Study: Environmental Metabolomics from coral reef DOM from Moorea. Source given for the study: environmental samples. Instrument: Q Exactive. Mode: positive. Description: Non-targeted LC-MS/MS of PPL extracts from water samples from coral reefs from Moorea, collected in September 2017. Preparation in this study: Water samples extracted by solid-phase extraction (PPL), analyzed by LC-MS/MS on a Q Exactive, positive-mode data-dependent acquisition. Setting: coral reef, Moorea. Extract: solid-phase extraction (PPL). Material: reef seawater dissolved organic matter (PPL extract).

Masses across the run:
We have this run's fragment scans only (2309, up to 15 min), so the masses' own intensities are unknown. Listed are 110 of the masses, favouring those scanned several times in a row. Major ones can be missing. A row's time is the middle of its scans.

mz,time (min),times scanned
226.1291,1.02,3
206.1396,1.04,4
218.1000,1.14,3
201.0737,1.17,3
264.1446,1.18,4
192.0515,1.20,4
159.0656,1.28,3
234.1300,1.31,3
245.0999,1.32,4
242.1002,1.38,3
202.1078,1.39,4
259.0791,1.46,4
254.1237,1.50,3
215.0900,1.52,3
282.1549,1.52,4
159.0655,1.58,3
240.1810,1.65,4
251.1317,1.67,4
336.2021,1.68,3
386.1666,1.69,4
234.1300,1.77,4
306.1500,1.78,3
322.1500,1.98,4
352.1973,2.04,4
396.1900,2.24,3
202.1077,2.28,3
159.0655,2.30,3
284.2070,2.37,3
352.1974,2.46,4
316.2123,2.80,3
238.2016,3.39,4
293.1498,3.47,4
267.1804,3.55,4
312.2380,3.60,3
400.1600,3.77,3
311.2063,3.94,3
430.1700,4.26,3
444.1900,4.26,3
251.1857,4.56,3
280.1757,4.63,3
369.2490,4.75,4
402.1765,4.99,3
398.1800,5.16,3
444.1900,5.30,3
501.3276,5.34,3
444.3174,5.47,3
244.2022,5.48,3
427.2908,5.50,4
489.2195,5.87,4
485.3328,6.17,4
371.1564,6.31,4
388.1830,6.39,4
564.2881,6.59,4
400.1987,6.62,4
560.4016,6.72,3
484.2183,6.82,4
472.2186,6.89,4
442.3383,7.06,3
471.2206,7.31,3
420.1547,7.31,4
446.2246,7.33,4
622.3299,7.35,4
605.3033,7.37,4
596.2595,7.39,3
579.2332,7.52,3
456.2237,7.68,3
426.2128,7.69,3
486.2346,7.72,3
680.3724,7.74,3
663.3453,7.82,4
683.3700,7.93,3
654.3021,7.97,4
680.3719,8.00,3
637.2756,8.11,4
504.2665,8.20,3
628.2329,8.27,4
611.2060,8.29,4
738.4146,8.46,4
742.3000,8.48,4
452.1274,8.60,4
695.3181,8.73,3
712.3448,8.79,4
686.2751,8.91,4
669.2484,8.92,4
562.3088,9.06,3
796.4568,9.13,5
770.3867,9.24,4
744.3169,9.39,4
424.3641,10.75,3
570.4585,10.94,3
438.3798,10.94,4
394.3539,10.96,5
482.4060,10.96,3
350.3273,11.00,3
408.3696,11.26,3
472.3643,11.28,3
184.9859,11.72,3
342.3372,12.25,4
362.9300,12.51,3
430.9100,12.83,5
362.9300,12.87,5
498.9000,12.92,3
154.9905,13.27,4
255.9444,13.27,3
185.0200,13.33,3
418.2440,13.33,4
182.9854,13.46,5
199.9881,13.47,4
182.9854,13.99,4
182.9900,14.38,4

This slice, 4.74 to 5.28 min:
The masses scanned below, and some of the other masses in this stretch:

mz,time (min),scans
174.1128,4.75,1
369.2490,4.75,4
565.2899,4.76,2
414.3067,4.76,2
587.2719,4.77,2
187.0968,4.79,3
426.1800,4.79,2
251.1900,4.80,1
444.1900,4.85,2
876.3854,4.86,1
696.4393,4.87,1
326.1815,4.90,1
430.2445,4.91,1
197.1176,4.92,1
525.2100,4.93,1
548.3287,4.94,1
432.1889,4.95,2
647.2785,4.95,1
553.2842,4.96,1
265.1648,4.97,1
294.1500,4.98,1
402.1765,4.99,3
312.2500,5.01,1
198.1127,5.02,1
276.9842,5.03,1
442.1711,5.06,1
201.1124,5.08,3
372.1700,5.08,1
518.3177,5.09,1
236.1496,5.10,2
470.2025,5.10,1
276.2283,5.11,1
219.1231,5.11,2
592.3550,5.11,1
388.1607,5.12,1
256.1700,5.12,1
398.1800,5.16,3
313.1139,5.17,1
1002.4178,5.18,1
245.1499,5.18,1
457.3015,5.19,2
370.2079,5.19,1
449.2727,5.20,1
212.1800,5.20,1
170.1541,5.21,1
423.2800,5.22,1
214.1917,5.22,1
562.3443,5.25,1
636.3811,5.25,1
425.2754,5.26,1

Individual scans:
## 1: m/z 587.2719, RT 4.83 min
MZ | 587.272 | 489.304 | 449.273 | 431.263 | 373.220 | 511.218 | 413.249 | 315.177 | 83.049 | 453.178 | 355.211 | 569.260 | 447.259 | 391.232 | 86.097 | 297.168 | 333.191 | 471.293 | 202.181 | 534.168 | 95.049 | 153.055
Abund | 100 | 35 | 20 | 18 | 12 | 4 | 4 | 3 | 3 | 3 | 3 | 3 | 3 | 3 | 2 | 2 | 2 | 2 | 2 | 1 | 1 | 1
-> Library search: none. No formula scored well. Fragments with one fitting formula: 86.097 C5H12N+, 83.049 C5H7O+.

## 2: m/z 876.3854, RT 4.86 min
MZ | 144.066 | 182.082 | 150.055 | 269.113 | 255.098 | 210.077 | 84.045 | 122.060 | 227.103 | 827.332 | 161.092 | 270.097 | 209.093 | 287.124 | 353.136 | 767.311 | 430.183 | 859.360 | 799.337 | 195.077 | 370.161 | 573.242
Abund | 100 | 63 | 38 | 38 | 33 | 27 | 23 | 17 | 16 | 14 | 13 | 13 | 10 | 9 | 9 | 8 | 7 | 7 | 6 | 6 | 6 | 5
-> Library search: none. No formula scored well. Fragments with one fitting formula: 161.092 C6H13N2O3+, 144.066 C6H10NO3+, 122.060 C7H8NO+, 84.045 C4H6NO+. Commonly read as 84.045 (glutamate or glutamine fragment), though other structures fit.

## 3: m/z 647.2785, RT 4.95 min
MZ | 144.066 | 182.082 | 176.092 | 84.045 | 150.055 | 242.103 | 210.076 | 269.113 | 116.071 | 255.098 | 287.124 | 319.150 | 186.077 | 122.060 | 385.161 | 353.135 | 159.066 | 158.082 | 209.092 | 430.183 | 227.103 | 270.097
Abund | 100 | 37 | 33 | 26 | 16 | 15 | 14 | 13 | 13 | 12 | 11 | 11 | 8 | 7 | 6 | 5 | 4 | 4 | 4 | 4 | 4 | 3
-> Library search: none. Tentative formulas, best first: C27H43N4O14+, score 0.68. Top candidate: [M+H]+ of C27H42N4O14. Assuming C27H43N4O14+: fragment formulas: 430.183 C18H28N3O9+, 385.161 C17H25N2O8+, 353.135 C16H21N2O7+, 319.150 C13H23N2O7+, 287.124 C12H19N2O6+, 269.113 C12H17N2O5+, 255.098 C11H15N2O5+, 242.103 C11H16NO5+, 227.103 C10H15N2O4+, 210.076 C10H12NO4+, 209.092 C10H13N2O3+, 186.077 C8H12NO4+, 182.082 C9H12NO3+, 176.092 C7H14NO4+, 159.066 C7H11O4+, 158.082 C7H12NO3+, 150.055 C8H8NO2+, 144.066 C6H10NO3+, 122.060 C7H8NO+, 116.071 C5H10NO2+, 84.045 C4H6NO+.

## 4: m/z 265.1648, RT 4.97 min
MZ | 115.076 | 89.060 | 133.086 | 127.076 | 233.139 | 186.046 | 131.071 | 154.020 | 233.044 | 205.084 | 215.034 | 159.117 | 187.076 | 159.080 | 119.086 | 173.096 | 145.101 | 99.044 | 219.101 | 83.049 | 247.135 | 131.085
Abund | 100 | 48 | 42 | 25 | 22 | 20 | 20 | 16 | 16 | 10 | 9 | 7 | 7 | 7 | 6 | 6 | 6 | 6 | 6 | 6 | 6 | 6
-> Composition C12H25O6+; not identified further.
Peak formulas, by exact mass:
83.049 C5H7O+
89.060 C4H9O2+ loss of C8H16O4
99.044 C5H7O2+
115.076 C6H11O2+ loss of C6H14O4
119.086 C9H11+
127.076 C7H11O2+
131.071 C6H11O3+ loss of C6H14O3
131.085 C10H11+
133.086 C6H13O3+ loss of C6H12O3
145.101 C11H13+
233.139 C11H21O5+ loss of CH4O

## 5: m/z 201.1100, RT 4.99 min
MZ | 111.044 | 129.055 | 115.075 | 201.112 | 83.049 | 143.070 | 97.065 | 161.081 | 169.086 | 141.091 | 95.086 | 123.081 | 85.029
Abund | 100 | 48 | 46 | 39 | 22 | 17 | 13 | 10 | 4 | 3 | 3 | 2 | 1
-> Likely formula C10H16O4 ([M+H]+, ion C10H17O4+).
Peak formulas, by exact mass:
83.049 C5H7O+ loss of C5H10O3
97.065 C6H9O+ loss of C4H8O3
111.044 C6H7O2+ loss of C4H10O2
115.075 C6H11O2+ loss of C4H6O2
129.055 C6H9O3+ loss of C4H8O
143.070 C7H11O3+ loss of C3H6O
161.081 C7H13O4+ loss of C3H4
169.086 C9H13O3+ loss of CH4O
201.112 precursor

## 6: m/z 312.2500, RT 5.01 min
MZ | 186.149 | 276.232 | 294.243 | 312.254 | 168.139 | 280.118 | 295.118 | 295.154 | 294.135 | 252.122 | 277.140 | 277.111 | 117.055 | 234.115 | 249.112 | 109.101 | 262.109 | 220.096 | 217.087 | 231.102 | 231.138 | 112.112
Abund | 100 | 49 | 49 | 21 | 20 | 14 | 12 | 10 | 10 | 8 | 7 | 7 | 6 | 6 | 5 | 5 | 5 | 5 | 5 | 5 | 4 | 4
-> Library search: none. No formula scored well. Fragments with one fitting formula: 109.101 C8H13+.

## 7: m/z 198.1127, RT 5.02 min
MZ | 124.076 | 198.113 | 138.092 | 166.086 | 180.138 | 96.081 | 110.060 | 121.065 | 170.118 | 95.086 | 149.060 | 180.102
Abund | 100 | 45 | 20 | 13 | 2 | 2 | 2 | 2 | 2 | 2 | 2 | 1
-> Likely formula C10H15NO3 ([M+H]+, ion C10H16NO3+).
Peak formulas, by exact mass:
124.076 C7H10NO+ loss of C3H6O2
138.092 C8H12NO+ loss of C2H4O2
166.086 C9H12NO2+ loss of CH4O
198.113 precursor

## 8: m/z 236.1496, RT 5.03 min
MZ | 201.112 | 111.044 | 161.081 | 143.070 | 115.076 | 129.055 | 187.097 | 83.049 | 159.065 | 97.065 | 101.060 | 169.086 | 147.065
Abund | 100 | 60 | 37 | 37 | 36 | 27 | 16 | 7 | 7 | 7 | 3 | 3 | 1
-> Composition C10H22NO5+; not identified further.
Peak formulas, by exact mass:
83.049 C5H7O+
97.065 C6H9O+
111.044 C6H7O2+
115.076 C6H11O2+ loss of C4H11NO3
129.055 C6H9O3+
143.070 C7H11O3+
159.065 C7H11O4+
161.081 C7H13O4+ loss of C3H9NO
187.097 C9H15O4+
201.112 C10H17O4+ loss of H2O + NH3

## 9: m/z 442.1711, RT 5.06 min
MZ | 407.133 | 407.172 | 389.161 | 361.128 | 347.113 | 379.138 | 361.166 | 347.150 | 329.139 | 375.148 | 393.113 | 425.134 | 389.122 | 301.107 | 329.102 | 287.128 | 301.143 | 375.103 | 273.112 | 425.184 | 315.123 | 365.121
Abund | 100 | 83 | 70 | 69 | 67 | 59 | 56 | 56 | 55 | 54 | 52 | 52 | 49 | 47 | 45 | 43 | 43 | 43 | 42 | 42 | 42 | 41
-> Likely formula C20H24O10 ([M+NH4]+, ion C20H28NO10+).
Peak formulas, by exact mass:
273.112 C16H17O4+ loss of C4H11NO6
287.128 C17H19O4+ loss of C3H9NO6
301.107 C17H17O5+
301.143 C18H21O4+ loss of C2H7NO6
315.123 C18H19O5+
329.102 C18H17O6+
329.139 C19H21O5+
347.113 C18H19O7+
347.150 C19H23O6+ loss of CH5NO4
361.128 C19H21O7+
379.138 C19H23O8+ loss of CH5NO2
389.122 C20H21O8+ loss of 2 H2O + NH3
407.133 C20H23O9+ loss of H2O + NH3

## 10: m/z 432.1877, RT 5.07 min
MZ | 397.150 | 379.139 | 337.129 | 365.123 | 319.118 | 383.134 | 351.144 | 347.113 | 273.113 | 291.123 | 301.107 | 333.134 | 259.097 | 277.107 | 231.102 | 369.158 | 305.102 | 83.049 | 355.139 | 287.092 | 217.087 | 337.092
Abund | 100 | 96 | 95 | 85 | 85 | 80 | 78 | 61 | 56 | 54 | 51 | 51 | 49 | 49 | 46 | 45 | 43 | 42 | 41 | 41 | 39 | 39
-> Likely formula C19H26O10 ([M+NH4]+, ion C19H30NO10+).
Peak formulas, by exact mass:
83.049 C5H7O+
217.087 C13H13O3+
231.102 C14H15O3+
273.113 C16H17O4+
287.092 C16H15O5+
291.123 C16H19O5+
301.107 C17H17O5+
305.102 C16H17O6+
319.118 C17H19O6+
333.134 C18H21O6+
337.092 C16H17O8+
337.129 C17H21O7+
347.113 C18H19O7+
351.144 C18H23O7+
355.139 C17H23O8+ loss of C2H7NO2
365.123 C18H21O8+
379.139 C19H23O8+ loss of 2 H2O + NH3
383.134 C18H23O9+
397.150 C19H25O9+ loss of H2O + NH3

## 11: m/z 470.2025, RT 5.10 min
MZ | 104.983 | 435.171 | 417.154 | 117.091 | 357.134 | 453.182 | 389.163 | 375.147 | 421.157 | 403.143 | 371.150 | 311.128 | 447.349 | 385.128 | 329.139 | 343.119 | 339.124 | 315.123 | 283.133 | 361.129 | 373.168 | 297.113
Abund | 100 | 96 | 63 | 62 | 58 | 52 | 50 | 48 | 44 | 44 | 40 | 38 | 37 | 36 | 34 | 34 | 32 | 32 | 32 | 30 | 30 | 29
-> Composition C22H32NO10+; not identified further.
Peak formulas, by exact mass:
104.983 C2HO5+
117.091 C6H13O2+
311.128 C19H19O4+
329.139 C19H21O5+
339.124 C20H19O5+
343.119 C19H19O6+
357.134 C20H21O6+
361.129 C19H21O7+
371.150 C21H23O6+
385.128 C21H21O7+
417.154 C22H25O8+ loss of 2 H2O + NH3

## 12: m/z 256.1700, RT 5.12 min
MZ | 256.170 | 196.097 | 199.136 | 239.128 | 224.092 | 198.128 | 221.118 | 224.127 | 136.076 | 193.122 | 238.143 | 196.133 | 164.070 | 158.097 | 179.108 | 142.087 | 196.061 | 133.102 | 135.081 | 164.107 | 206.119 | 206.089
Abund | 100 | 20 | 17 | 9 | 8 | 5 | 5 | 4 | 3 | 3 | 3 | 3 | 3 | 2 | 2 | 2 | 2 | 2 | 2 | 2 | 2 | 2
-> Best ion formula, uncertain: C17H22NO+.

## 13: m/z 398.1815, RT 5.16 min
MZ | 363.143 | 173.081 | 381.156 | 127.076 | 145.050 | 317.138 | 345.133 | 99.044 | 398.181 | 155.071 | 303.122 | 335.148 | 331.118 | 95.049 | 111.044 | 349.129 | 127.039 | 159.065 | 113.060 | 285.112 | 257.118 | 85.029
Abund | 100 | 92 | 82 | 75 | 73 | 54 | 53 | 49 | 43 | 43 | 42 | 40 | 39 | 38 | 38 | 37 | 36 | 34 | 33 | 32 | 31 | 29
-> Likely formula C19H24O8 ([M+NH4]+, ion C19H28NO8+).
Peak formulas, by exact mass:
85.029 C4H5O2+
95.049 C6H7O+
99.044 C5H7O2+
111.044 C6H7O2+
113.060 C6H9O2+
127.039 C6H7O3+
127.076 C7H11O2+
145.050 C6H9O4+
155.071 C8H11O3+
159.065 C7H11O4+
173.081 C8H13O4+
257.118 C16H17O3+
285.112 C17H17O4+
303.122 C17H19O5+
317.138 C18H21O5+
331.118 C18H19O6+
335.148 C18H23O6+ loss of CH5NO2
345.133 C19H21O6+ loss of 2 H2O + NH3
349.129 C18H21O7+
363.143 C19H23O7+ loss of H2O + NH3
381.156 C19H25O8+ loss of NH3
398.181 precursor

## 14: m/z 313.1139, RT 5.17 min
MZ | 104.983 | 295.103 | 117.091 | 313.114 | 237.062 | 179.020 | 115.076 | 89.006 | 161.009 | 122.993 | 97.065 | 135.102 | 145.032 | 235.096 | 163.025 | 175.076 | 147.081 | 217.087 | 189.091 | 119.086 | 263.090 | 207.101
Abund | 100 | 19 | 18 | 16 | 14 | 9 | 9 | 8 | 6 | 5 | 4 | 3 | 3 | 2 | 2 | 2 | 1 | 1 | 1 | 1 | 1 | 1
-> Likely formula C12H24O5S2 ([M+H]+, ion C12H25O5S2+).
Peak formulas, by exact mass:
89.006 C3H5OS+
115.076 C6H11O2+ loss of C6H14O3S2
117.091 C6H13O2+ loss of C6H12O3S2
122.993 C3H7OS2+ loss of C9H18O4
161.009 C6H9OS2+
179.020 C6H11O2S2+ loss of C6H14O3
237.062 C9H17O3S2+ loss of C3H8O2
295.103 C12H23O4S2+ loss of H2O
313.114 precursor

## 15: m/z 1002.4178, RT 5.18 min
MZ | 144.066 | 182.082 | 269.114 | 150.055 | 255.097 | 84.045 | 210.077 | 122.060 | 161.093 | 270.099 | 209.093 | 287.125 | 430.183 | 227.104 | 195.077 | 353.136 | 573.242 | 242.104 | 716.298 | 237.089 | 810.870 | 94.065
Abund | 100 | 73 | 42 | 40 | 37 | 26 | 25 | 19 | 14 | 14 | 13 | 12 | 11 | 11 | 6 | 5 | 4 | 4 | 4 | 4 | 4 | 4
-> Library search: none. No formula scored well. Fragments with one fitting formula: 161.093 C6H13N2O3+, 144.066 C6H10NO3+, 122.060 C7H8NO+, 84.045 C4H6NO+. Commonly read as 84.045 (glutamate or glutamine fragment), though other structures fit.

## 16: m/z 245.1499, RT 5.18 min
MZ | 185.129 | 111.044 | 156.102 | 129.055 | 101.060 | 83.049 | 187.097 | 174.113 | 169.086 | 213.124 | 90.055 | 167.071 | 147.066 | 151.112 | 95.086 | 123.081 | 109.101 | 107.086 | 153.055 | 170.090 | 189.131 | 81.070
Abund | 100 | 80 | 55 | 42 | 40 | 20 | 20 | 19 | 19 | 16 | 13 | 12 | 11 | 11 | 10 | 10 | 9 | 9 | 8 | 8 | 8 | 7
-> Best ion formula, uncertain: C11H21N2O4+.
Peak formulas, by exact mass:
81.070 C6H9+ loss of C5H12N2O4
83.049 C5H7O+ loss of C6H14N2O3
90.055 C3H8NO2+ loss of C8H13NO2
95.086 C7H11+ loss of C4H10N2O4
101.060 C5H9O2+ loss of C6H12N2O2
107.086 C8H11+ loss of C3H10N2O4
109.101 C8H13+ loss of C3H8N2O4
111.044 C6H7O2+ loss of C5H14N2O2
123.081 C8H11O+ loss of C3H10N2O3
129.055 C6H9O3+ loss of C5H12N2O
147.066 C6H11O4+ loss of C5H10N2
151.112 C10H15O+ loss of CH6N2O3
153.055 C8H9O3+
156.102 C8H14NO2+ loss of C3H7NO2
167.071 C9H11O3+
169.086 C9H13O3+ loss of C2H8N2O
174.113 C8H16NO3+ loss of C3H5NO
185.129 C9H17N2O2+ loss of C2H4O2
187.097 C9H15O4+ loss of C2H6N2
213.124 C10H17N2O3+ loss of CH4O

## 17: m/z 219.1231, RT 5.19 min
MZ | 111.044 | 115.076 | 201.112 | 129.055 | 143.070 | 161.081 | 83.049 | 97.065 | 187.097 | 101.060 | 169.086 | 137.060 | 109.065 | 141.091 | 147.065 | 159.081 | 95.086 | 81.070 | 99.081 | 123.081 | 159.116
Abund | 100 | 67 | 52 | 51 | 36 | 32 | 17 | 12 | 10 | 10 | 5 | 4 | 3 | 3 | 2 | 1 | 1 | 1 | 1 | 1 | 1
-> Likely formula C10H18O5 ([M+H]+, ion C10H19O5+).
Peak formulas, by exact mass:
83.049 C5H7O+ loss of C5H12O4
97.065 C6H9O+ loss of C4H10O4
101.060 C5H9O2+ loss of C5H10O3
111.044 C6H7O2+
115.076 C6H11O2+ loss of C4H8O3
129.055 C6H9O3+ loss of C4H10O2
137.060 C8H9O2+
143.070 C7H11O3+ loss of C3H8O2
161.081 C7H13O4+ loss of C3H6O
169.086 C9H13O3+
187.097 C9H15O4+ loss of CH4O
201.112 C10H17O4+ loss of H2O
Structure candidates for C10H18O5 [M+H]+, most likely first:
6-O-(3-hydroxypropyl) 1-O-methyl hexanedioate, COC(=O)CCCCC(=O)OCCCO (13%)
7-(3-hydroxypropoxy)-7-oxoheptanoic acid, O=C(O)CCCCCC(=O)OCCCO (in silico) (10%)
7-(2-methoxyethoxy)-7-oxoheptanoic acid, COCCOC(=O)CCCCCC(=O)O (4%)
something else (73%)

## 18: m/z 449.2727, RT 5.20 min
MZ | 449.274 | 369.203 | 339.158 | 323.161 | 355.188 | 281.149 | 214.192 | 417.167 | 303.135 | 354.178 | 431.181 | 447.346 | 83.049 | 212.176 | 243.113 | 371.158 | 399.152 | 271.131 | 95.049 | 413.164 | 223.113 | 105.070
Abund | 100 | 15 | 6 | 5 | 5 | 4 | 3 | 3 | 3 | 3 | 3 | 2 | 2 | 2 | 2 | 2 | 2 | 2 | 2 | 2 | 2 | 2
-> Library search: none. No formula scored well. Fragments with one fitting formula: 105.070 C8H9+, 95.049 C6H7O+, 83.049 C5H7O+.

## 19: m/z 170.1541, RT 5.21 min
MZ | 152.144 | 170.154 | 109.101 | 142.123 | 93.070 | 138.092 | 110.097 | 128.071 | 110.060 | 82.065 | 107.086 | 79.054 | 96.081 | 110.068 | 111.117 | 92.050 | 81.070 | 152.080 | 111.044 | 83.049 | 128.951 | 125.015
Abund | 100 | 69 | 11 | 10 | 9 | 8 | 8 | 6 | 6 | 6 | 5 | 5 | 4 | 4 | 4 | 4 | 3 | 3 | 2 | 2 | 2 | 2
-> Composition C10H20NO+; not identified further.
Peak formulas, by exact mass:
79.054 C6H7+
82.065 C5H8N+ loss of C5H12O
93.070 C7H9+
96.081 C6H10N+ loss of C4H10O
107.086 C8H11+
109.101 C8H13+ loss of C2H7NO
110.097 C7H12N+ loss of C3H8O
142.123 C8H16NO+ loss of C2H4
152.144 C10H18N+ loss of H2O
170.154 precursor

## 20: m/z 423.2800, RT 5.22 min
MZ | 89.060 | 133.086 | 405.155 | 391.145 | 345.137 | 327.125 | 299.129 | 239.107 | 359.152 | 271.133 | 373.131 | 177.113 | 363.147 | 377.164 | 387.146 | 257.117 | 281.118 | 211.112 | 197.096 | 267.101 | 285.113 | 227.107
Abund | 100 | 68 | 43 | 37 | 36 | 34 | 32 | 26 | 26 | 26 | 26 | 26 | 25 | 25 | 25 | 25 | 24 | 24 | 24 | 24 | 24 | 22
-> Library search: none. No formula scored well. Fragments with one fitting formula: 133.086 C6H13O3+, 89.060 C4H9O2+. Commonly read as 133.086 (polyethylene glycol unit), 89.060 (polyethylene glycol unit), though other structures fit.

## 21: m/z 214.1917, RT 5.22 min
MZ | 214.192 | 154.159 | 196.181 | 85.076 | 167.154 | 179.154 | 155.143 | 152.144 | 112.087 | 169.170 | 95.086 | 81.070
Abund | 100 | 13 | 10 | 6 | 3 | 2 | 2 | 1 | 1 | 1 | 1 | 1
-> Composition C11H24N3O+; not identified further.
Peak formulas, by exact mass:
81.070 C6H9+ loss of C5H15N3O
85.076 C4H9N2+ loss of C7H15NO
95.086 C7H11+ loss of C4H13N3O
112.087 C5H10N3+ loss of C6H14O
152.144 C10H18N+ loss of CH6N2O
154.159 C10H20N+ loss of CH4N2O
155.143 C10H19O+ loss of CH5N3
167.154 C10H19N2+ loss of CH5NO
169.170 C10H21N2+ loss of CH3NO
179.154 C11H19N2+ loss of H2O + NH3
196.181 C11H22N3+ loss of H2O
214.192 precursor

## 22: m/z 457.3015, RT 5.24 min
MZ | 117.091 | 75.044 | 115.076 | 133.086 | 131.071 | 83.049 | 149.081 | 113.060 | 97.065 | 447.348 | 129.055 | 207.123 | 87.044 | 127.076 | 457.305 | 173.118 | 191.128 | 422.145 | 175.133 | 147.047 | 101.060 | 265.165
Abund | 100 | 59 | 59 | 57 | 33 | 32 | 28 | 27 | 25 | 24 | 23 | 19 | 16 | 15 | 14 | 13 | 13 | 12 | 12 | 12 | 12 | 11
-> Likely formula C21H44O10 ([M+H]+, ion C21H45O10+).
Peak formulas, by exact mass:
75.044 C3H7O2+
83.049 C5H7O+
87.044 C4H7O2+
97.065 C6H9O+
101.060 C5H9O2+
113.060 C6H9O2+
115.076 C6H11O2+
117.091 C6H13O2+
127.076 C7H11O2+
129.055 C6H9O3+
131.071 C6H11O3+
133.086 C6H13O3+
149.081 C6H13O4+
173.118 C9H17O3+
175.133 C9H19O3+
191.128 C9H19O4+
207.123 C9H19O5+
265.165 C12H25O6+ loss of C9H20O4
457.305 precursor

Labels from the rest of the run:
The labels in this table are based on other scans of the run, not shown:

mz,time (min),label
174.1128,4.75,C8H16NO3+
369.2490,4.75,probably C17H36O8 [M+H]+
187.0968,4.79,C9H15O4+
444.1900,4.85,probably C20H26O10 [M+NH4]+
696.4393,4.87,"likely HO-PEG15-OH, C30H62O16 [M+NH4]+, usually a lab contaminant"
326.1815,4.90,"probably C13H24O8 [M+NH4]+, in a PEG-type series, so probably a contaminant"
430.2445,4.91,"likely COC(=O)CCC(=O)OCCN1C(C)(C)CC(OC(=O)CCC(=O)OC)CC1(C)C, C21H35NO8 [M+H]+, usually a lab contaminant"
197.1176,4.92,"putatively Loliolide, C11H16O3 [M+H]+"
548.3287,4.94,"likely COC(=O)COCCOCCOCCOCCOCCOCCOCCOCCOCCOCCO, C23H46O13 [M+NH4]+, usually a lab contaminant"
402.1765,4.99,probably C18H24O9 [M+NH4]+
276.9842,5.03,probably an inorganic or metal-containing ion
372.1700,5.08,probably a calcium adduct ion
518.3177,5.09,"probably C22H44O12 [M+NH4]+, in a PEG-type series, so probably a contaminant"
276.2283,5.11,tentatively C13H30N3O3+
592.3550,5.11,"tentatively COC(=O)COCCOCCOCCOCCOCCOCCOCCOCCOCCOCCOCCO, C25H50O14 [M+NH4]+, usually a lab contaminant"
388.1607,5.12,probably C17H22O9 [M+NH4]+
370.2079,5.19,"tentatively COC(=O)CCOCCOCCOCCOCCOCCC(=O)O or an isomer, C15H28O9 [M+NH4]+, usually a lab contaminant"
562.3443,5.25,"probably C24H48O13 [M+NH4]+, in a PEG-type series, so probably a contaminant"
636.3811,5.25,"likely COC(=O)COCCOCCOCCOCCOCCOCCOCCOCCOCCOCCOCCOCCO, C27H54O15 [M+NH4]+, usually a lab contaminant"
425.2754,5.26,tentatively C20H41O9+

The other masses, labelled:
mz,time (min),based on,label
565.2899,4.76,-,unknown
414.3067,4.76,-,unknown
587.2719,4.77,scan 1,unknown
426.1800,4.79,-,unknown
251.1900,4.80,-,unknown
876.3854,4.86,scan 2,unknown
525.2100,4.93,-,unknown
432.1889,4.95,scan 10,probably C19H26O10 [M+NH4]+
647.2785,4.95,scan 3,unknown
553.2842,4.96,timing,"probably [M+Na]+ of the molecule that gives 548.3287 (likely COC(=O)COCCOCCOCCOCCOCCOCCOCCOCCOCCOCCO), usually a lab contaminant"
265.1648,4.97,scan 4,C12H25O6+
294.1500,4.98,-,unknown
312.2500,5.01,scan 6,unknown
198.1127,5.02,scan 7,probably C10H15NO3 [M+H]+
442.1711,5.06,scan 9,probably C20H24O10 [M+NH4]+
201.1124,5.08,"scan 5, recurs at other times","probably C10H16O4 [M+H]+ (perhaps background, or a peak's tail)"
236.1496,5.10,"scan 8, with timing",probably [M+NH4]+ of the molecule that gives 219.1231 (C10H18O5)
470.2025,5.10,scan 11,C22H32NO10+
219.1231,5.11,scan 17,probably C10H18O5 [M+H]+
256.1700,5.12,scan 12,tentatively C17H22NO+
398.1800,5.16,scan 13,probably C19H24O8 [M+NH4]+
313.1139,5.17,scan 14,probably C12H24O5S2 [M+H]+
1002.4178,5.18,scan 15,unknown
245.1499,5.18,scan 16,tentatively C11H21N2O4+
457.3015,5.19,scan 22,probably C21H44O10 [M+H]+
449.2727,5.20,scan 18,unknown
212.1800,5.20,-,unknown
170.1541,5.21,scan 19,C10H20NO+
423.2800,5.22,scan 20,unknown
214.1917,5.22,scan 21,C11H24N3O+

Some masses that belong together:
- At 4.94 min, 2 masses probably come from one molecule, likely COC(=O)COCCOCCOCCOCCOCCOCCOCCOCCOCCOCCO (C23H46O13), usually a lab contaminant: 548.3287 [M+NH4]+ and 553.2842 [M+Na]+.
- At 5.11 min, 2 masses probably come from one molecule, C10H18O5: 219.1231 [M+H]+ and 236.1496 [M+NH4]+.